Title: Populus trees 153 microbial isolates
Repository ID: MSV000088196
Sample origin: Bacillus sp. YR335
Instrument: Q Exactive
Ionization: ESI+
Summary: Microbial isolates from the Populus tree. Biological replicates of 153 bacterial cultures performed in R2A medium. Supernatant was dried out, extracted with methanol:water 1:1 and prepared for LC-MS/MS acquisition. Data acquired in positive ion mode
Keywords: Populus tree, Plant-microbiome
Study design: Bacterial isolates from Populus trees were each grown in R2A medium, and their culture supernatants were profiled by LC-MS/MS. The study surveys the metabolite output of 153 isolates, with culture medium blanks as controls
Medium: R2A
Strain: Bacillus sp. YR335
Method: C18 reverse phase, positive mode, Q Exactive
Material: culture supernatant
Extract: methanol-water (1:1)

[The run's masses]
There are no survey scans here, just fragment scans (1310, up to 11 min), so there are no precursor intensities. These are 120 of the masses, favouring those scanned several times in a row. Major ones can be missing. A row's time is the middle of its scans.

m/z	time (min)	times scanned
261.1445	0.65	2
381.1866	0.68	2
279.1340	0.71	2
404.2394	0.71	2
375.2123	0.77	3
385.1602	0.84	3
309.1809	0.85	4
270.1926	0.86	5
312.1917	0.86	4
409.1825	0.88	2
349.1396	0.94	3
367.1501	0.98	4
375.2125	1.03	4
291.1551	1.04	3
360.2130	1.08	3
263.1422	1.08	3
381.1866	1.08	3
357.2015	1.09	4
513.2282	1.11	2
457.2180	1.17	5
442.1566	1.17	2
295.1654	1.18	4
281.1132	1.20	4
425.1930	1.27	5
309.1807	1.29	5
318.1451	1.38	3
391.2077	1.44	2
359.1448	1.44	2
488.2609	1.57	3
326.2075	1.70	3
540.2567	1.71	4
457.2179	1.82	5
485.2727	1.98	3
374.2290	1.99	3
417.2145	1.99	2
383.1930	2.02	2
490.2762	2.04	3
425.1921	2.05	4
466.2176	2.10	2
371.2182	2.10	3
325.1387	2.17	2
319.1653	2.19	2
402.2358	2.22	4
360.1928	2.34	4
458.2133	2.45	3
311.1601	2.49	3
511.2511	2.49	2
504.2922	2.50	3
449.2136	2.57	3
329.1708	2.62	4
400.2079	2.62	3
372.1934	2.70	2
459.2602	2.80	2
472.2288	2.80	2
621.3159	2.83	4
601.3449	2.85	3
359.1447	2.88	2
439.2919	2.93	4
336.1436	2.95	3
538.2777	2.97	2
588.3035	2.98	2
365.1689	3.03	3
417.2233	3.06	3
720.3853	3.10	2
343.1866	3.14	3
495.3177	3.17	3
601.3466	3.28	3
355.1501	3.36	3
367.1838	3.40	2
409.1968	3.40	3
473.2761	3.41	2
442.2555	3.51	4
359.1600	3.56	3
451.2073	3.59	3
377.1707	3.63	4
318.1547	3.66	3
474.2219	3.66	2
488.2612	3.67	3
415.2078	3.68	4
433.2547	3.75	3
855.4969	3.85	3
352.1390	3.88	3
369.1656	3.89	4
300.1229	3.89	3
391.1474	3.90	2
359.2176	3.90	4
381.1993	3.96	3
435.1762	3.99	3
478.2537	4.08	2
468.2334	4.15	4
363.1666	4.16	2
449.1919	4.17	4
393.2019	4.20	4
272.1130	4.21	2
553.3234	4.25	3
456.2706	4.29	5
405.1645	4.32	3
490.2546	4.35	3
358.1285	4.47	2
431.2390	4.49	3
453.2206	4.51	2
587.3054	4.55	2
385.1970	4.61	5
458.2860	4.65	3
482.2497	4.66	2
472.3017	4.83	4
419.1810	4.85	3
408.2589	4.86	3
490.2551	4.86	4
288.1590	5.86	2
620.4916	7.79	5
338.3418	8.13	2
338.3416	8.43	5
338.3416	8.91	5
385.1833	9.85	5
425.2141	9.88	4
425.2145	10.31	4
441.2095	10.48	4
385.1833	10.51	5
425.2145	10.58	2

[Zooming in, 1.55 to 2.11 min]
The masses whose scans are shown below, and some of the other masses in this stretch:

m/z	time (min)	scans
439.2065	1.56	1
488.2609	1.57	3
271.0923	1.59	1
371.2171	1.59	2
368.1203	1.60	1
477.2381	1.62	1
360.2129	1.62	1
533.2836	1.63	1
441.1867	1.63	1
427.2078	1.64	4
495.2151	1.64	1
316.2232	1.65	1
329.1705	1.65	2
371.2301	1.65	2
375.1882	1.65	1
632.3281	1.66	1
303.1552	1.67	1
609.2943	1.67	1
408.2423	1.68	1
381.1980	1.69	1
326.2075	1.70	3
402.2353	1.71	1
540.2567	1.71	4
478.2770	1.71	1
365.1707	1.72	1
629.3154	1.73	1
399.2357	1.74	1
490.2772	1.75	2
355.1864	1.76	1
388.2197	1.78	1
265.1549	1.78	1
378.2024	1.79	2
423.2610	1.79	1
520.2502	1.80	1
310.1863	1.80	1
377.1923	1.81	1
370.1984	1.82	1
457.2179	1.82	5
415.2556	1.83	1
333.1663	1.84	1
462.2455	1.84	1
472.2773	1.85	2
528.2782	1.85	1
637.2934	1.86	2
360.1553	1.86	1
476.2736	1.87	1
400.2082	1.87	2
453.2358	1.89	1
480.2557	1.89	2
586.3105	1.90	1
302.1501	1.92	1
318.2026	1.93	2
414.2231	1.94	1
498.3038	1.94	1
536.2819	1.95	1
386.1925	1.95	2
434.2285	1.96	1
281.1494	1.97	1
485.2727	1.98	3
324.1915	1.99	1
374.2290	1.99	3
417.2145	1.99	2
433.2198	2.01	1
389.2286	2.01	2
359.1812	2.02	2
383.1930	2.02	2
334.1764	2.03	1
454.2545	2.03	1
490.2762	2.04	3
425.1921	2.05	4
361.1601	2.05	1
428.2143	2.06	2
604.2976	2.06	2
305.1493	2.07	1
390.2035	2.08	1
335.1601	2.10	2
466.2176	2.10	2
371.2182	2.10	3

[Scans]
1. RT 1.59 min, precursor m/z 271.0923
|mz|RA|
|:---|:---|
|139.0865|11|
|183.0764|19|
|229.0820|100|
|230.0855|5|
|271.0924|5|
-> C11H15N2O6+; most likely C11H14N2O6 as [M+H]+. No structure assigned. Estimated probability 0.89. Class: Carboxylic acids and derivatives.
Peak assignments: 271.0924 C11H15N2O6+ precursor; 229.0820 C9H13N2O5+ (C2H2O lost); 183.0764 C8H11N2O3+ (C3H4O3 lost); 139.0865 C7H11N2O+ (C4H4O5 lost)

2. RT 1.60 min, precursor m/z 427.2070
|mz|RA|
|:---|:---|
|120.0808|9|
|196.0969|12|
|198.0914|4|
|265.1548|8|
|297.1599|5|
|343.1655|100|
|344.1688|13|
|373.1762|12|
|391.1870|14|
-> C20H31N2O8+; most likely C20H30N2O8 as [M+H]+. No structure assigned. Estimated probability 0.95.
Peak assignments: 391.1870 C20H27N2O6+ (2 H2O lost); 373.1762 C20H25N2O5+ (3 H2O lost); 343.1655 C19H23N2O4+; 297.1599 C18H21N2O2+; 265.1548 C14H21N2O3+ (C6H10O5 lost); 198.0914 C13H12NO+; 196.0969 C10H14NO3+

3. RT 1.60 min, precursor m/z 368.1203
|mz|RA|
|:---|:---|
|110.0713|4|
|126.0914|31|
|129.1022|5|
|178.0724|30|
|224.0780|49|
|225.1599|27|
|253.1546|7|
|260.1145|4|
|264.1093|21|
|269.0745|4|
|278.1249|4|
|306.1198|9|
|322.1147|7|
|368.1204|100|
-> Best ion formula, uncertain: C14H18N5O7+. Estimated probability 0.57.
Peak assignments: 368.1204 C14H18N5O7+ precursor; 322.1147 C13H16N5O5+ (CH2O2 lost); 306.1198 C13H16N5O4+ (CH2O3 lost); 278.1249 C12H16N5O3+ (C2H2O4 lost); 264.1093 C11H14N5O3+ (C3H4O4 lost); 260.1145 C12H14N5O2+ (C2H4O5 lost); 224.0780 C8H10N5O3+ (C6H8O4 lost); 178.0724 C7H8N5O+ (C7H10O6 lost); 126.0914 C7H12NO+; 110.0713 C5H8N3+

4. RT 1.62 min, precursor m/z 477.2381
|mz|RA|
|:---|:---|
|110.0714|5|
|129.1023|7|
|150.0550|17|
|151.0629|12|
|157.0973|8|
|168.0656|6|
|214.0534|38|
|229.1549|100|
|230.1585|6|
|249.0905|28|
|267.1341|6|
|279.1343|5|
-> C20H37N4O7S+; most likely C20H36N4O7S as [M+H]+. No structure assigned. Estimated probability 0.91. Class: Polypeptides.
Peak assignments: 279.1343 C14H19N2O4+; 267.1341 C13H19N2O4+; 229.1549 C11H21N2O3+; 214.0534 C9H12NO3S+; 168.0656 C8H10NO3+; 157.0973 C7H13N2O2+; 151.0629 C8H9NO2+•; 150.0550 C8H8NO2+; 110.0714 C5H8N3+
Candidates for C20H36N4O7S [M+H]+, with the chance of each: CCC(C)C(NC(=O)C1CCCN1C(=O)C(CCS(C)=O)NC(=O)C(N)C(C)O)C(=O)O (in silico) (8%); CC(C)CC(NC(=O)C1CCCN1C(=O)C(CCS(C)=O)NC(=O)C(N)C(C)O)C(=O)O (in silico) (3%); none of these (89%)

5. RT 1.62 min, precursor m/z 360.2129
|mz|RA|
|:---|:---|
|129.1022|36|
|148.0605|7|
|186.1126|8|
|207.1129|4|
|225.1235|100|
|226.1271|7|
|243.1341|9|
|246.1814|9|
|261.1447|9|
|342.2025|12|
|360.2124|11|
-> C16H30N3O6+; most likely C16H29N3O6 as [M+H]+. No structure assigned. Estimated probability 0.99.
Peak assignments: 360.2124 C16H30N3O6+ precursor; 342.2025 C16H28N3O5+ (H2O lost); 261.1447 C11H21N2O5+ (C5H9NO lost); 246.1814 C11H24N3O3+ (C5H6O3 lost); 243.1341 C11H19N2O4+ (C5H11NO2 lost); 225.1235 C11H17N2O3+ (C5H13NO3 lost); 186.1126 C9H16NO3+ (C7H14N2O3 lost); 148.0605 C5H10NO4+

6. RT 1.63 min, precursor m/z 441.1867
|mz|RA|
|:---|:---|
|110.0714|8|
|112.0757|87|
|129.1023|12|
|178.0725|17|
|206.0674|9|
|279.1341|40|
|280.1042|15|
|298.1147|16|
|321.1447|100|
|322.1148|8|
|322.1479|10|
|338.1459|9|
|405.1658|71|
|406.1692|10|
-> C20H29N2O9+; most likely C20H28N2O9 as [M+H]+. No structure assigned. Estimated probability 0.95. Class: Carboxylic acids and derivatives.
Peak assignments: 405.1658 C20H25N2O7+ (2 H2O lost); 338.1459 C13H24NO9+ (C7H5N lost); 321.1447 C16H21N2O5+ (C4H8O4 lost); 279.1341 C14H19N2O4+ (C6H10O5 lost); 112.0757 C6H10NO+

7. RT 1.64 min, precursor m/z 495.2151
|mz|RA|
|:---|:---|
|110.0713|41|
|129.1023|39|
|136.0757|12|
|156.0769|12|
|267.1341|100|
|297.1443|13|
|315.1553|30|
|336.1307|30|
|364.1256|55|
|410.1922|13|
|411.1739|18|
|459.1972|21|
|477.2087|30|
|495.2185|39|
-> Low-mass fragments fit 156.0769 C6H10N3O2+, 136.0757 C8H10NO+, 110.0713 C5H8N3+. Possible markers: 110.0713 (histidine immonium).

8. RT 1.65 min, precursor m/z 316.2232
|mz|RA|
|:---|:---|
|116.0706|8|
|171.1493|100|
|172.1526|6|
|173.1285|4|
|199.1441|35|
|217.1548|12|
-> C15H30N3O4+; most likely C15H29N3O4 as [M+H]+. No structure assigned. Estimated probability 1.00.
Peak assignments: 217.1548 C10H21N2O3+ (C5H9NO lost); 199.1441 C10H19N2O2+ (C5H11NO2 lost); 173.1285 C8H17N2O2+ (C7H13NO2 lost); 171.1493 C9H19N2O+ (C6H11NO3 lost); 116.0706 C5H10NO2+
Candidates for C15H29N3O4 [M+H]+, with the chance of each: CC(C)C(N)C(=O)NC(C(=O)NC(C(=O)O)C(C)C)C(C)C (46%); none of these (54%)

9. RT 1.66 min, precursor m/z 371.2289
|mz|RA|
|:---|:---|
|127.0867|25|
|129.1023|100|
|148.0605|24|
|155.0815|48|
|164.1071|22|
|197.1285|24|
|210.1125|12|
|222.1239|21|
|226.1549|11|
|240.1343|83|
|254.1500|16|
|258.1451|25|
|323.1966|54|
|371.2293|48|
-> Composition C17H31N4O5+; not identified further. Estimated probability 1.00.
Peak assignments: 371.2293 C17H31N4O5+ precursor; 258.1451 C11H20N3O4+ (C6H11NO lost); 254.1500 C12H20N3O3+ (C5H11NO2 lost); 240.1343 C11H18N3O3+ (C6H13NO2 lost); 226.1549 C11H20N3O2+ (C6H11NO3 lost); 222.1239 C11H16N3O2+ (C6H15NO3 lost); 210.1125 C11H16NO3+ (C6H15N3O2 lost); 197.1285 C10H17N2O2+ (C7H14N2O3 lost); 164.1071 C10H14NO+; 155.0815 C7H11N2O2+; 148.0605 C5H10NO4+; 127.0867 C6H11N2O+

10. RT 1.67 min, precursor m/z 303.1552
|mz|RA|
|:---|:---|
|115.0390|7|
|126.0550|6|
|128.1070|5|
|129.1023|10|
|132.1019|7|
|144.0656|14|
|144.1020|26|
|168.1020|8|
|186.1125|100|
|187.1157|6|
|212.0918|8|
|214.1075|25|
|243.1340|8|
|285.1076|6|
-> C13H23N2O6+; most likely C13H22N2O6 as [M+H]+. No structure assigned. Estimated probability 1.00. Class: Carboxylic acids and derivatives.
Peak assignments: 243.1340 C11H19N2O4+ (C2H4O2 lost); 214.1075 C10H16NO4+ (C3H7NO2 lost); 212.0918 C10H14NO4+ (C3H9NO2 lost); 186.1125 C9H16NO3+ (C4H7NO3 lost); 168.1020 C9H14NO2+ (C4H9NO4 lost); 144.1020 C7H14NO2+ (C6H9NO4 lost); 144.0656 C6H10NO3+ (C7H13NO3 lost); 132.1019 C6H14NO2+ (C7H9NO4 lost); 128.1070 C7H14NO+ (C6H9NO5 lost); 126.0550 C6H8NO2+ (C7H15NO4 lost); 115.0390 C5H7O3+ (C8H16N2O3 lost)

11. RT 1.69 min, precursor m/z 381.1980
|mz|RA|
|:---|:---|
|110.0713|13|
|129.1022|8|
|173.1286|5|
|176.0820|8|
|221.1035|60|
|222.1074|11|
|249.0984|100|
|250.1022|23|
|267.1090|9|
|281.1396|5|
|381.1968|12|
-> Low-mass fragments fit 110.0713 C5H8N3+.

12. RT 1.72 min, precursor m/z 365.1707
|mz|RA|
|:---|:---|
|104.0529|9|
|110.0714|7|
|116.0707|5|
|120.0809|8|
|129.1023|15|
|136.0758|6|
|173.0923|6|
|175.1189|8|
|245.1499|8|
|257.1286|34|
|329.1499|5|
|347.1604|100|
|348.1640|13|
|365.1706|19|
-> C18H25N2O6+; most likely C18H24N2O6 as [M+H]+. No structure assigned. Estimated probability 0.84.
Peak assignments: 365.1706 C18H25N2O6+ precursor; 347.1604 C18H23N2O5+ (H2O lost); 329.1499 C18H21N2O4+ (2 H2O lost); 257.1286 C15H17N2O2+ (C3H8O4 lost); 245.1499 C11H21N2O4+ (C7H4O2 lost); 173.0923 C7H13N2O3+ (C11H12O3 lost); 136.0758 C8H10NO+; 116.0707 C5H10NO2+

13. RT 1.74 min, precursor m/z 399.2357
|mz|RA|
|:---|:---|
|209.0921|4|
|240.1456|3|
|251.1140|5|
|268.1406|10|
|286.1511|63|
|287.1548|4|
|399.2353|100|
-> C17H31N6O5+; most likely C17H30N6O5 as [M+H]+. No structure assigned. Estimated probability 0.97.
Peak assignments: 399.2353 C17H31N6O5+ precursor; 286.1511 C11H20N5O4+ (C6H11NO lost); 268.1406 C11H18N5O3+ (C6H13NO2 lost); 251.1140 C11H15N4O3+ (C6H16N2O2 lost); 240.1456 C10H18N5O2+ (C7H13NO3 lost); 209.0921 C10H13N2O3+ (C7H18N4O2 lost)

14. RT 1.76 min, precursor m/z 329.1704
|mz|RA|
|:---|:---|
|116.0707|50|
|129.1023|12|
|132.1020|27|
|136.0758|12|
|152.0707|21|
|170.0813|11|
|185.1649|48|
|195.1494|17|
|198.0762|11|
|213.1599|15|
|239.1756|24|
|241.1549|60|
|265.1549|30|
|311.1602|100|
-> C15H25N2O6+; most likely C15H24N2O6 as [M+H]+. No structure assigned. Estimated probability 0.99.
Peak assignments: 311.1602 C15H23N2O5+ (H2O lost); 265.1549 C14H21N2O3+ (CH2O2 + H2O lost); 241.1549 C12H21N2O3+ (C3H4O3 lost); 239.1756 C13H23N2O2+ (C2H2O4 lost); 213.1599 C11H21N2O2+ (C4H4O4 lost); 198.0762 C9H12NO4+ (C6H13NO2 lost); 195.1494 C11H19N2O+ (C4H6O5 lost); 185.1649 C10H21N2O+ (C5H4O5 lost); 170.0813 C8H12NO3+ (C7H13NO3 lost); 152.0707 C8H10NO2+ (C7H15NO4 lost); 136.0758 C8H10NO+ (C7H15NO5 lost); 132.1020 C6H14NO2+ (C9H11NO4 lost); 116.0707 C5H10NO2+

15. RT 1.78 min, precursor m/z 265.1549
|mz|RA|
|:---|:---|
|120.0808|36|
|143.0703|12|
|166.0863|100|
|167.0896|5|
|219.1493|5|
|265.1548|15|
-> Composition C14H21N2O3+; not identified further. Estimated probability 1.00. Class: Carboxylic acids and derivatives.
Peak assignments: 265.1548 C14H21N2O3+ precursor; 219.1493 C13H19N2O+ (CH2O2 lost); 166.0863 C9H12NO2+ (C5H9NO lost); 143.0703 C7H11O3+ (C7H10N2 lost)

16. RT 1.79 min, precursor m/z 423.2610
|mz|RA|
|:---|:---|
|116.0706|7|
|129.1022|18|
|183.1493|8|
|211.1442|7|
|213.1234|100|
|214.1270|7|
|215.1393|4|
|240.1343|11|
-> C21H35N4O5+; most likely C21H34N4O5 as [M+H]+. No structure assigned. Estimated probability 0.99. Class: Polypeptides.
Peak assignments: 240.1343 C11H18N3O3+ (C10H17NO2 lost); 215.1393 C10H19N2O3+; 213.1234 C10H17N2O3+; 211.1442 C11H19N2O2+; 183.1493 C10H19N2O+; 116.0706 C5H10NO2+

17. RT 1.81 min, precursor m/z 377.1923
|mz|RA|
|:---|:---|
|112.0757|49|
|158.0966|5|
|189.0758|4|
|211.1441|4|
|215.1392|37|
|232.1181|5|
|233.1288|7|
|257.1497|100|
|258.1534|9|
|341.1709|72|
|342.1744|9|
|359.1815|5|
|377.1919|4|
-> C16H29N2O8+; most likely C16H28N2O8 as [M+H]+. No structure assigned. Estimated probability 0.77.
Peak assignments: 377.1919 C16H29N2O8+ precursor; 359.1815 C16H27N2O7+ (H2O lost); 341.1709 C16H25N2O6+ (2 H2O lost); 257.1497 C12H21N2O4+ (C4H8O4 lost); 233.1288 C13H17N2O2+; 232.1181 C10H18NO5+ (C6H11NO3 lost); 215.1392 C10H19N2O3+ (C6H10O5 lost); 211.1441 C11H19N2O2+ (C5H10O6 lost); 189.0758 C8H13O5+ (C8H16N2O3 lost); 158.0966 C11H12N+; 112.0757 C6H10NO+

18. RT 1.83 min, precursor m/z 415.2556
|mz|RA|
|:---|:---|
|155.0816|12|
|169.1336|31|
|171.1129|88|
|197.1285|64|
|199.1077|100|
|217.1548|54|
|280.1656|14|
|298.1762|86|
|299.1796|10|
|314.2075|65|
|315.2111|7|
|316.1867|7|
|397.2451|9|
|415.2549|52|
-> C19H35N4O6+; most likely C19H34N4O6 as [M+H]+. No structure assigned. Estimated probability 1.00. Class: Polypeptides.
Peak assignments: 415.2549 C19H35N4O6+ precursor; 397.2451 C19H33N4O5+ (H2O lost); 316.1867 C14H26N3O5+ (C5H9NO lost); 314.2075 C15H28N3O4+ (C4H7NO2 lost); 298.1762 C14H24N3O4+ (C5H11NO2 lost); 280.1656 C14H22N3O3+ (C5H13NO3 lost); 217.1548 C10H21N2O3+ (C9H14N2O3 lost); 199.1077 C9H15N2O3+; 197.1285 C10H17N2O2+; 171.1129 C8H15N2O2+; 169.1336 C9H17N2O+; 155.0816 C7H11N2O2+
Candidates for C19H34N4O6 [M+H]+, with the chance of each: CC(C)C(NC(=O)C(NC(=O)C1CCCN1C(=O)C(N)C(C)O)C(C)C)C(=O)O (in silico) (18%); none of these (82%)

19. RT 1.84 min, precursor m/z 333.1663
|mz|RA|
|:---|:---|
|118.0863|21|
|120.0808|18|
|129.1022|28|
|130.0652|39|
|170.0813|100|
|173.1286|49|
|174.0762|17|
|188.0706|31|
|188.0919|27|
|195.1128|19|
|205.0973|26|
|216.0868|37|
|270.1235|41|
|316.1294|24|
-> C14H25N2O7+; most likely C14H24N2O7 as [M+H]+. No structure assigned. A better scan would help confirm this. Estimated probability 0.84.
Peak assignments: 216.0868 C9H14NO5+ (C5H11NO2 lost); 205.0973 C11H13N2O2+; 195.1128 C10H15N2O2+ (C4H10O5 lost); 188.0919 C8H14NO4+ (C6H11NO3 lost); 188.0706 C11H10NO2+; 174.0762 C7H12NO4+ (C7H13NO3 lost); 173.1286 C8H17N2O2+ (C6H8O5 lost); 170.0813 C8H12NO3+ (C6H13NO4 lost); 130.0652 C9H8N+; 118.0863 C5H12NO2+

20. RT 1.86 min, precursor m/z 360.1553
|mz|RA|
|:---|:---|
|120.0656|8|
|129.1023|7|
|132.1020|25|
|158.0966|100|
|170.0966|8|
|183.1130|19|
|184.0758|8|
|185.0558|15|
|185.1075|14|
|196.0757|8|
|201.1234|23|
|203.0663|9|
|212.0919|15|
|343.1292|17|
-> C18H22N3O5+; most likely C18H21N3O5 as [M+H]+. No structure assigned. Estimated probability 0.95.
Peak assignments: 343.1292 C18H19N2O5+ (NH3 lost); 212.0919 C10H14NO4+ (C8H8N2O lost); 203.0663 C7H11N2O5+ (C11H11N lost); 201.1234 C9H17N2O3+ (C9H5NO2 lost); 196.0757 C13H10NO+ (C5H12N2O4 lost); 185.1075 C12H13N2+ (C6H9NO5 lost); 185.0558 C7H9N2O4+ (C11H13NO lost); 184.0758 C12H10NO+ (C6H12N2O4 lost); 183.1130 C9H15N2O2+ (C9H7NO3 lost); 170.0966 C12H12N+ (C6H10N2O5 lost); 158.0966 C11H12N+; 132.1020 C6H14NO2+
Candidates for C18H21N3O5 [M+H]+, with the chance of each: CC1NC(C(=O)NC(CCC(=O)O)C(=O)O)Cc2c1[nH]c1ccccc21 (in silico) (14%); none of these (86%)

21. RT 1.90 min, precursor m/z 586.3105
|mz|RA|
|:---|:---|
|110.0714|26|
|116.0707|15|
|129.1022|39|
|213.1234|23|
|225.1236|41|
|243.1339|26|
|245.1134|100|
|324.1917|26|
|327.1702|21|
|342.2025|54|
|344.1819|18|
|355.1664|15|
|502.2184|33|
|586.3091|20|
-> Low-mass fragments fit 116.0707 C5H10NO2+, 110.0714 C5H8N3+. Possible markers: 110.0714 (histidine immonium).

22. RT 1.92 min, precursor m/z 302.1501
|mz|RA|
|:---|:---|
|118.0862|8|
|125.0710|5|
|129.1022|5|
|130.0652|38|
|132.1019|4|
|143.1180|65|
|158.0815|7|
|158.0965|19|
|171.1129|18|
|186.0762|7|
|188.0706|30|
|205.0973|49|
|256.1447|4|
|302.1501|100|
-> C16H20N3O3+; most likely C16H19N3O3 as [M+H]+. No structure assigned. Estimated probability 0.98.
Peak assignments: 302.1501 C16H20N3O3+ precursor; 256.1447 C15H18N3O+ (CH2O2 lost); 205.0973 C11H13N2O2+ (C5H7NO lost); 188.0706 C11H10NO2+ (C5H10N2O lost); 171.1129 C8H15N2O2+ (C8H5NO lost); 158.0965 C11H12N+ (C5H8N2O3 lost); 158.0815 C7H12NO3+ (C9H8N2 lost); 143.1180 C7H15N2O+ (C9H5NO2 lost); 132.1019 C6H14NO2+ (C10H6N2O lost); 130.0652 C9H8N+ (C7H12N2O3 lost); 125.0710 C6H9N2O+ (C10H11NO2 lost); 118.0862 C5H12NO2+ (C11H8N2O lost)
Candidates for C16H19N3O3 [M+H]+, with the chance of each: prolyltryptophan, O=C(O)C(Cc1c[nH]c2ccccc12)NC(=O)C1CCCN1 (22%); none of these (78%)

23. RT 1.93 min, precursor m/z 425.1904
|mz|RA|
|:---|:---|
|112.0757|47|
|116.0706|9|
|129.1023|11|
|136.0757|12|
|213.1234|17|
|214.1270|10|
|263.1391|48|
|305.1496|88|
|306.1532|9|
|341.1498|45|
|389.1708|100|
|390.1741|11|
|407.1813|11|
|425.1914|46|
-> C20H29N2O8+; most likely C20H28N2O8 as [M+H]+. No structure assigned. Estimated probability 0.97. Class: Carboxylic acids and derivatives.
Peak assignments: 425.1914 C20H29N2O8+ precursor; 407.1813 C20H27N2O7+ (H2O lost); 389.1708 C20H25N2O6+ (2 H2O lost); 341.1498 C19H21N2O4+; 305.1496 C16H21N2O4+ (C4H8O4 lost); 263.1391 C14H19N2O3+ (C6H10O5 lost); 213.1234 C10H17N2O3+; 136.0757 C8H10NO+; 116.0706 C5H10NO2+; 112.0757 C6H10NO+

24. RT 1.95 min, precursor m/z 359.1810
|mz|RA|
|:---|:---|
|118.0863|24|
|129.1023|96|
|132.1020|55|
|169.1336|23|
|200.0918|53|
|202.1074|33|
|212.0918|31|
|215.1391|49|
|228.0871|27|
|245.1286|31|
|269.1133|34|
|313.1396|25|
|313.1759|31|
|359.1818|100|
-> C16H27N2O7+; most likely C16H26N2O7 as [M+H]+. No structure assigned. Estimated probability 0.85. Class: Carboxylic acids and derivatives.
Peak assignments: 359.1818 C16H27N2O7+ precursor; 313.1759 C15H25N2O5+ (CH2O2 lost); 313.1396 C14H21N2O6+ (C2H6O lost); 269.1133 C12H17N2O5+ (C4H10O2 lost); 245.1286 C14H17N2O2+; 228.0871 C10H14NO5+ (C6H13NO2 lost); 215.1391 C10H19N2O3+ (C6H8O4 lost); 212.0918 C10H14NO4+ (C6H13NO3 lost); 202.1074 C9H16NO4+ (C7H11NO3 lost); 200.0918 C9H14NO4+ (C7H13NO3 lost); 169.1336 C9H17N2O+ (C7H10O6 lost); 132.1020 C6H14NO2+; 118.0863 C5H12NO2+

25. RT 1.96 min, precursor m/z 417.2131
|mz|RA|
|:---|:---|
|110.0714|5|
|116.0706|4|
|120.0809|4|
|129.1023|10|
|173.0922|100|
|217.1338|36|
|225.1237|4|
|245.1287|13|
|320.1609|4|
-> C21H29N4O5+; most likely C21H28N4O5 as [M+H]+. No structure assigned. Estimated probability 0.95.
Peak assignments: 320.1609 C16H22N3O4+ (C5H7NO lost); 245.1287 C14H17N2O2+ (C7H12N2O3 lost); 225.1237 C11H17N2O3+ (C10H12N2O2 lost); 217.1338 C13H17N2O+; 173.0922 C7H13N2O3+; 116.0706 C5H10NO2+; 110.0714 C5H8N3+
Candidates for C21H28N4O5 [M+H]+, with the chance of each: O=C(O)CNC(=O)C1CCCN1C(=O)C(Cc1ccccc1)NC(=O)C1CCCN1 (52%); none of these (48%)

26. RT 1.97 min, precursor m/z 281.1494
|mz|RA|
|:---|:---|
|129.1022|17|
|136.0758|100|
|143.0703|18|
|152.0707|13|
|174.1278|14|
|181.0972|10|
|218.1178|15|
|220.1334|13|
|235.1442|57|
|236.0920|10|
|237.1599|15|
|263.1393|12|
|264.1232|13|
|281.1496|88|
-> Tentatively Tyrosyl-Valine, CC(C)C(NC(=O)C(N)Cc1ccc(O)cc1)C(=O)O or a related isomer (C14H20N2O4, [M+H]+). Estimated probability 0.60. Class: Carboxylic acids and derivatives.
Peak assignments: 281.1496 C14H21N2O4+ precursor; 264.1232 C14H18NO4+ (NH3 lost); 263.1393 C14H19N2O3+ (H2O lost); 237.1599 C13H21N2O2+ (CO2 lost); 236.0920 C12H14NO4+ (C2H7N lost); 235.1442 C13H19N2O2+ (CH2O2 lost); 220.1334 C13H18NO2+ (CH3NO2 lost); 218.1178 C13H16NO2+ (CH5NO2 lost); 181.0972 C9H13N2O2+ (C5H8O2 lost); 174.1278 C12H16N+ (C2H5NO4 lost); 152.0707 C8H10NO2+ (C6H11NO2 lost); 143.0703 C7H11O3+ (C7H10N2O lost); 136.0758 C8H10NO+ (C6H11NO3 lost)
Candidates for C14H20N2O4 [M+H]+, with the chance of each: Tyrosyl-Valine, CC(C)C(NC(=O)C(N)Cc1ccc(O)cc1)C(=O)O (27%); 2-(5-aminopentanoylamino)-3-(4-hydroxyphenyl)propanoic acid, NCCCCC(=O)NC(Cc1ccc(O)cc1)C(=O)O (5%); none of these (68%)

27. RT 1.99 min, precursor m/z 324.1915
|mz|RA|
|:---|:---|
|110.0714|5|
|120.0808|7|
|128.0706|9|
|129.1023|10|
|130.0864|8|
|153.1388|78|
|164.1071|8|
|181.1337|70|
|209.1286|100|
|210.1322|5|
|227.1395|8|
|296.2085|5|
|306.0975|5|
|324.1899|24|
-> C16H26N3O4+; most likely C16H25N3O4 as [M+H]+. No structure assigned. Estimated probability 0.96. Class: Carboxylic acids and derivatives.
Peak assignments: 324.1899 C16H26N3O4+ precursor; 227.1395 C11H19N2O3+ (C5H7NO lost); 209.1286 C11H17N2O2+ (C5H9NO2 lost); 181.1337 C10H17N2O+ (C6H9NO3 lost); 164.1071 C10H14NO+ (C6H12N2O3 lost); 153.1388 C9H17N2+ (C7H9NO4 lost); 130.0864 C6H12NO2+ (C10H14N2O2 lost); 128.0706 C6H10NO2+ (C10H16N2O2 lost); 110.0714 C5H8N3+

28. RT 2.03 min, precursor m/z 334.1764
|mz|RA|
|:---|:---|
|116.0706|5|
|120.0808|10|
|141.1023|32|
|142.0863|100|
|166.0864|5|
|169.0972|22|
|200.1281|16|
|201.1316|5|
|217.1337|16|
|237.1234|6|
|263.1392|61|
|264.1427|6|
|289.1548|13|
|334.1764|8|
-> C17H24N3O4+; most likely C17H23N3O4 as [M+H]+. No structure assigned. Estimated probability 0.91.
Peak assignments: 334.1764 C17H24N3O4+ precursor; 289.1548 C16H21N2O3+ (CH3NO lost); 263.1392 C14H19N2O3+ (C3H5NO lost); 237.1234 C12H17N2O3+ (C5H7NO lost); 217.1337 C13H17N2O+ (C4H7NO3 lost); 200.1281 C10H18NO3+ (C7H6N2O lost); 169.0972 C8H13N2O2+ (C9H11NO2 lost); 166.0864 C9H12NO2+ (C8H12N2O2 lost); 142.0863 C7H12NO2+ (C10H12N2O2 lost); 141.1023 C7H13N2O+ (C10H11NO3 lost); 116.0706 C5H10NO2+

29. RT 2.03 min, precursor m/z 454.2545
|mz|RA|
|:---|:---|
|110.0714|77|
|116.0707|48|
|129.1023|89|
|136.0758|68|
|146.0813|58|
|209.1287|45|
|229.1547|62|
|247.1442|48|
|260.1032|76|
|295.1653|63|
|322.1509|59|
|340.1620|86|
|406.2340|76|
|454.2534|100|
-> Low-mass fragments fit 146.0813 C6H12NO3+, 136.0758 C8H10NO+, 116.0707 C5H10NO2+, 110.0714 C5H8N3+. Possible markers: 136.0758 (tyrosine immonium), 110.0714 (histidine immonium).

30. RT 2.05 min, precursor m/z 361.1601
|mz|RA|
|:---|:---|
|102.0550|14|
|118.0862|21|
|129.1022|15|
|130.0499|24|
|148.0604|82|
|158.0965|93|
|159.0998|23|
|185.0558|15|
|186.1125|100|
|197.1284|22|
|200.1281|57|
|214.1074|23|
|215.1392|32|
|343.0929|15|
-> C15H25N2O8+; most likely C15H24N2O8 as [M+H]+. No structure assigned. Estimated probability 0.98. Class: Carboxylic acids and derivatives.
Peak assignments: 215.1392 C10H19N2O3+ (C5H6O5 lost); 214.1074 C10H16NO4+ (C5H9NO4 lost); 200.1281 C10H18NO3+ (C5H7NO5 lost); 197.1284 C10H17N2O2+ (C5H8O6 lost); 186.1125 C9H16NO3+ (C6H9NO5 lost); 185.0558 C7H9N2O4+ (C8H16O4 lost); 158.0965 C11H12N+; 148.0604 C5H10NO4+; 130.0499 C5H8NO3+; 118.0862 C5H12NO2+; 102.0550 C4H8NO2+

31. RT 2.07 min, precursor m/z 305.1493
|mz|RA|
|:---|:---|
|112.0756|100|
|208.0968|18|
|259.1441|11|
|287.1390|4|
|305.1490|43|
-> Composition C16H21N2O4+; not identified further. Estimated probability 0.98. Class: Carboxylic acids and derivatives. May be an in-source fragment.
Peak assignments: 305.1490 C16H21N2O4+ precursor; 287.1390 C16H19N2O3+ (H2O lost); 259.1441 C15H19N2O2+ (CH2O2 lost); 208.0968 C11H14NO3+ (C5H7NO lost); 112.0756 C6H10NO+ (C10H11NO3 lost)

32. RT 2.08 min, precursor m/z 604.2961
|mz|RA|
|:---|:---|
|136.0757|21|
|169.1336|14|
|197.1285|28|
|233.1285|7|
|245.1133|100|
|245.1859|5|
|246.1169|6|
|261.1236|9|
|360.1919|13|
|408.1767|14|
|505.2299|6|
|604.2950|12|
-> C29H42N5O9+; most likely C29H41N5O9 as [M+H]+. No structure assigned. Estimated probability 1.00. Class: Polypeptides.
Peak assignments: 604.2950 C29H42N5O9+ precursor; 505.2299 C24H33N4O8+ (C5H9NO lost); 408.1767 C19H26N3O7+ (C10H16N2O2 lost); 360.1919 C19H26N3O4+; 261.1236 C14H17N2O3+; 245.1859 C12H25N2O3+; 245.1133 C10H17N2O5+; 233.1285 C13H17N2O2+; 197.1285 C10H17N2O2+; 169.1336 C9H17N2O+; 136.0757 C8H10NO+
Candidates for C29H41N5O9 [M+H]+, with the chance of each: CC(C)C(N)C(=O)N1CCCC1C(=O)NC(Cc1ccc(O)cc1)C(=O)N1CCCC1C(=O)NC(CCC(=O)O)C(=O)O (in silico) (22%); none of these (78%)

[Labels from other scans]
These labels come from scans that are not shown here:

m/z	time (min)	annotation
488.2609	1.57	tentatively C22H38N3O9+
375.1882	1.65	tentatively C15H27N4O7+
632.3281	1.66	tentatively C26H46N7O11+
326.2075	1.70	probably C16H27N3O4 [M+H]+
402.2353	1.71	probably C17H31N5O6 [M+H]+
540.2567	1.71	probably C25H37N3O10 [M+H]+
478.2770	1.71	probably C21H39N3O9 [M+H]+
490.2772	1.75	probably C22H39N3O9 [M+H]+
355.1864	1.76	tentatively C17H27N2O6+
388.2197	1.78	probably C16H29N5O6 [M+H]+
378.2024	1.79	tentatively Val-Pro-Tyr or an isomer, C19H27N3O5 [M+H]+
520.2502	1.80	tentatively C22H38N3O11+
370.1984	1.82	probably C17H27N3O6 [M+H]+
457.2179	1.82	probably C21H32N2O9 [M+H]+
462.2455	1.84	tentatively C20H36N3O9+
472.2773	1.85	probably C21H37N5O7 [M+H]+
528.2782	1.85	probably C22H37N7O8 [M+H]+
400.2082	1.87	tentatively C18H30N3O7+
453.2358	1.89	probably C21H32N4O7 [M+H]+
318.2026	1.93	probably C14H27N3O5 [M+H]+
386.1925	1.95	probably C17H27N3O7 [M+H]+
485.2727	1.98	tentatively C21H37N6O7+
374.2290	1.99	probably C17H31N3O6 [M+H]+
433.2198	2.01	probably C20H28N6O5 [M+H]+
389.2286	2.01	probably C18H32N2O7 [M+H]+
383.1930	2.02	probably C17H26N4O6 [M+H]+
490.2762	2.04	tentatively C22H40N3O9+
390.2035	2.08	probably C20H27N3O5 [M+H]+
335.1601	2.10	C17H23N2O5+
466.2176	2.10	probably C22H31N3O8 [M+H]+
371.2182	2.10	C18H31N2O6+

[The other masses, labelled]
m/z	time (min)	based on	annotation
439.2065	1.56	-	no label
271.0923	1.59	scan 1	probably C11H14N2O6 [M+H]+
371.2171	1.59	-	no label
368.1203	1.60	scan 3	tentatively C14H18N5O7+
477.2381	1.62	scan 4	probably C20H36N4O7S [M+H]+
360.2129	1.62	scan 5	probably C16H29N3O6 [M+H]+
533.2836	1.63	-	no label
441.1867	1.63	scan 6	probably C20H28N2O9 [M+H]+
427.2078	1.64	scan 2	probably C20H30N2O8 [M+H]+
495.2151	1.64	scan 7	no label
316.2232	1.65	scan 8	probably C15H29N3O4 [M+H]+
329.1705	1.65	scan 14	probably C15H24N2O6 [M+H]+
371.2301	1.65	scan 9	C17H31N4O5+
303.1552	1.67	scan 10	probably C13H22N2O6 [M+H]+
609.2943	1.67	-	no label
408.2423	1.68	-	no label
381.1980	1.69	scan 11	no label
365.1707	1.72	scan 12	probably C18H24N2O6 [M+H]+
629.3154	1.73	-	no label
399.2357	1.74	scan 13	probably C17H30N6O5 [M+H]+
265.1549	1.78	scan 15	C14H21N2O3+
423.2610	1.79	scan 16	probably C21H34N4O5 [M+H]+
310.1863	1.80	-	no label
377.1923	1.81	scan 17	probably C16H28N2O8 [M+H]+
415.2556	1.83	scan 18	probably C19H34N4O6 [M+H]+
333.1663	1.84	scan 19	probably C14H24N2O7 [M+H]+
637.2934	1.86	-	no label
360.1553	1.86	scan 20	probably C18H21N3O5 [M+H]+
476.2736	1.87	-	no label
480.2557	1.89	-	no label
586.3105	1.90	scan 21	no label
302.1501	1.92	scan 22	probably C16H19N3O3 [M+H]+
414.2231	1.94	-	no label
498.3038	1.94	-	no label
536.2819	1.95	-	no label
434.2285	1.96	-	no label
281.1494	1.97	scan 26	tentatively Tyrosyl-Valine or an isomer, C14H20N2O4 [M+H]+
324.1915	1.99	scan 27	probably C16H25N3O4 [M+H]+
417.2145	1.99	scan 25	probably C21H28N4O5 [M+H]+
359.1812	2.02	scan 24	probably C16H26N2O7 [M+H]+
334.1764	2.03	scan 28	probably C17H23N3O4 [M+H]+
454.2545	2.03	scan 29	no label
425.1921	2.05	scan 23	probably C20H28N2O8 [M+H]+
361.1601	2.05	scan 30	probably C15H24N2O8 [M+H]+
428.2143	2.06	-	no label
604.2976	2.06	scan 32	probably C29H41N5O9 [M+H]+
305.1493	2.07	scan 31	C16H21N2O4+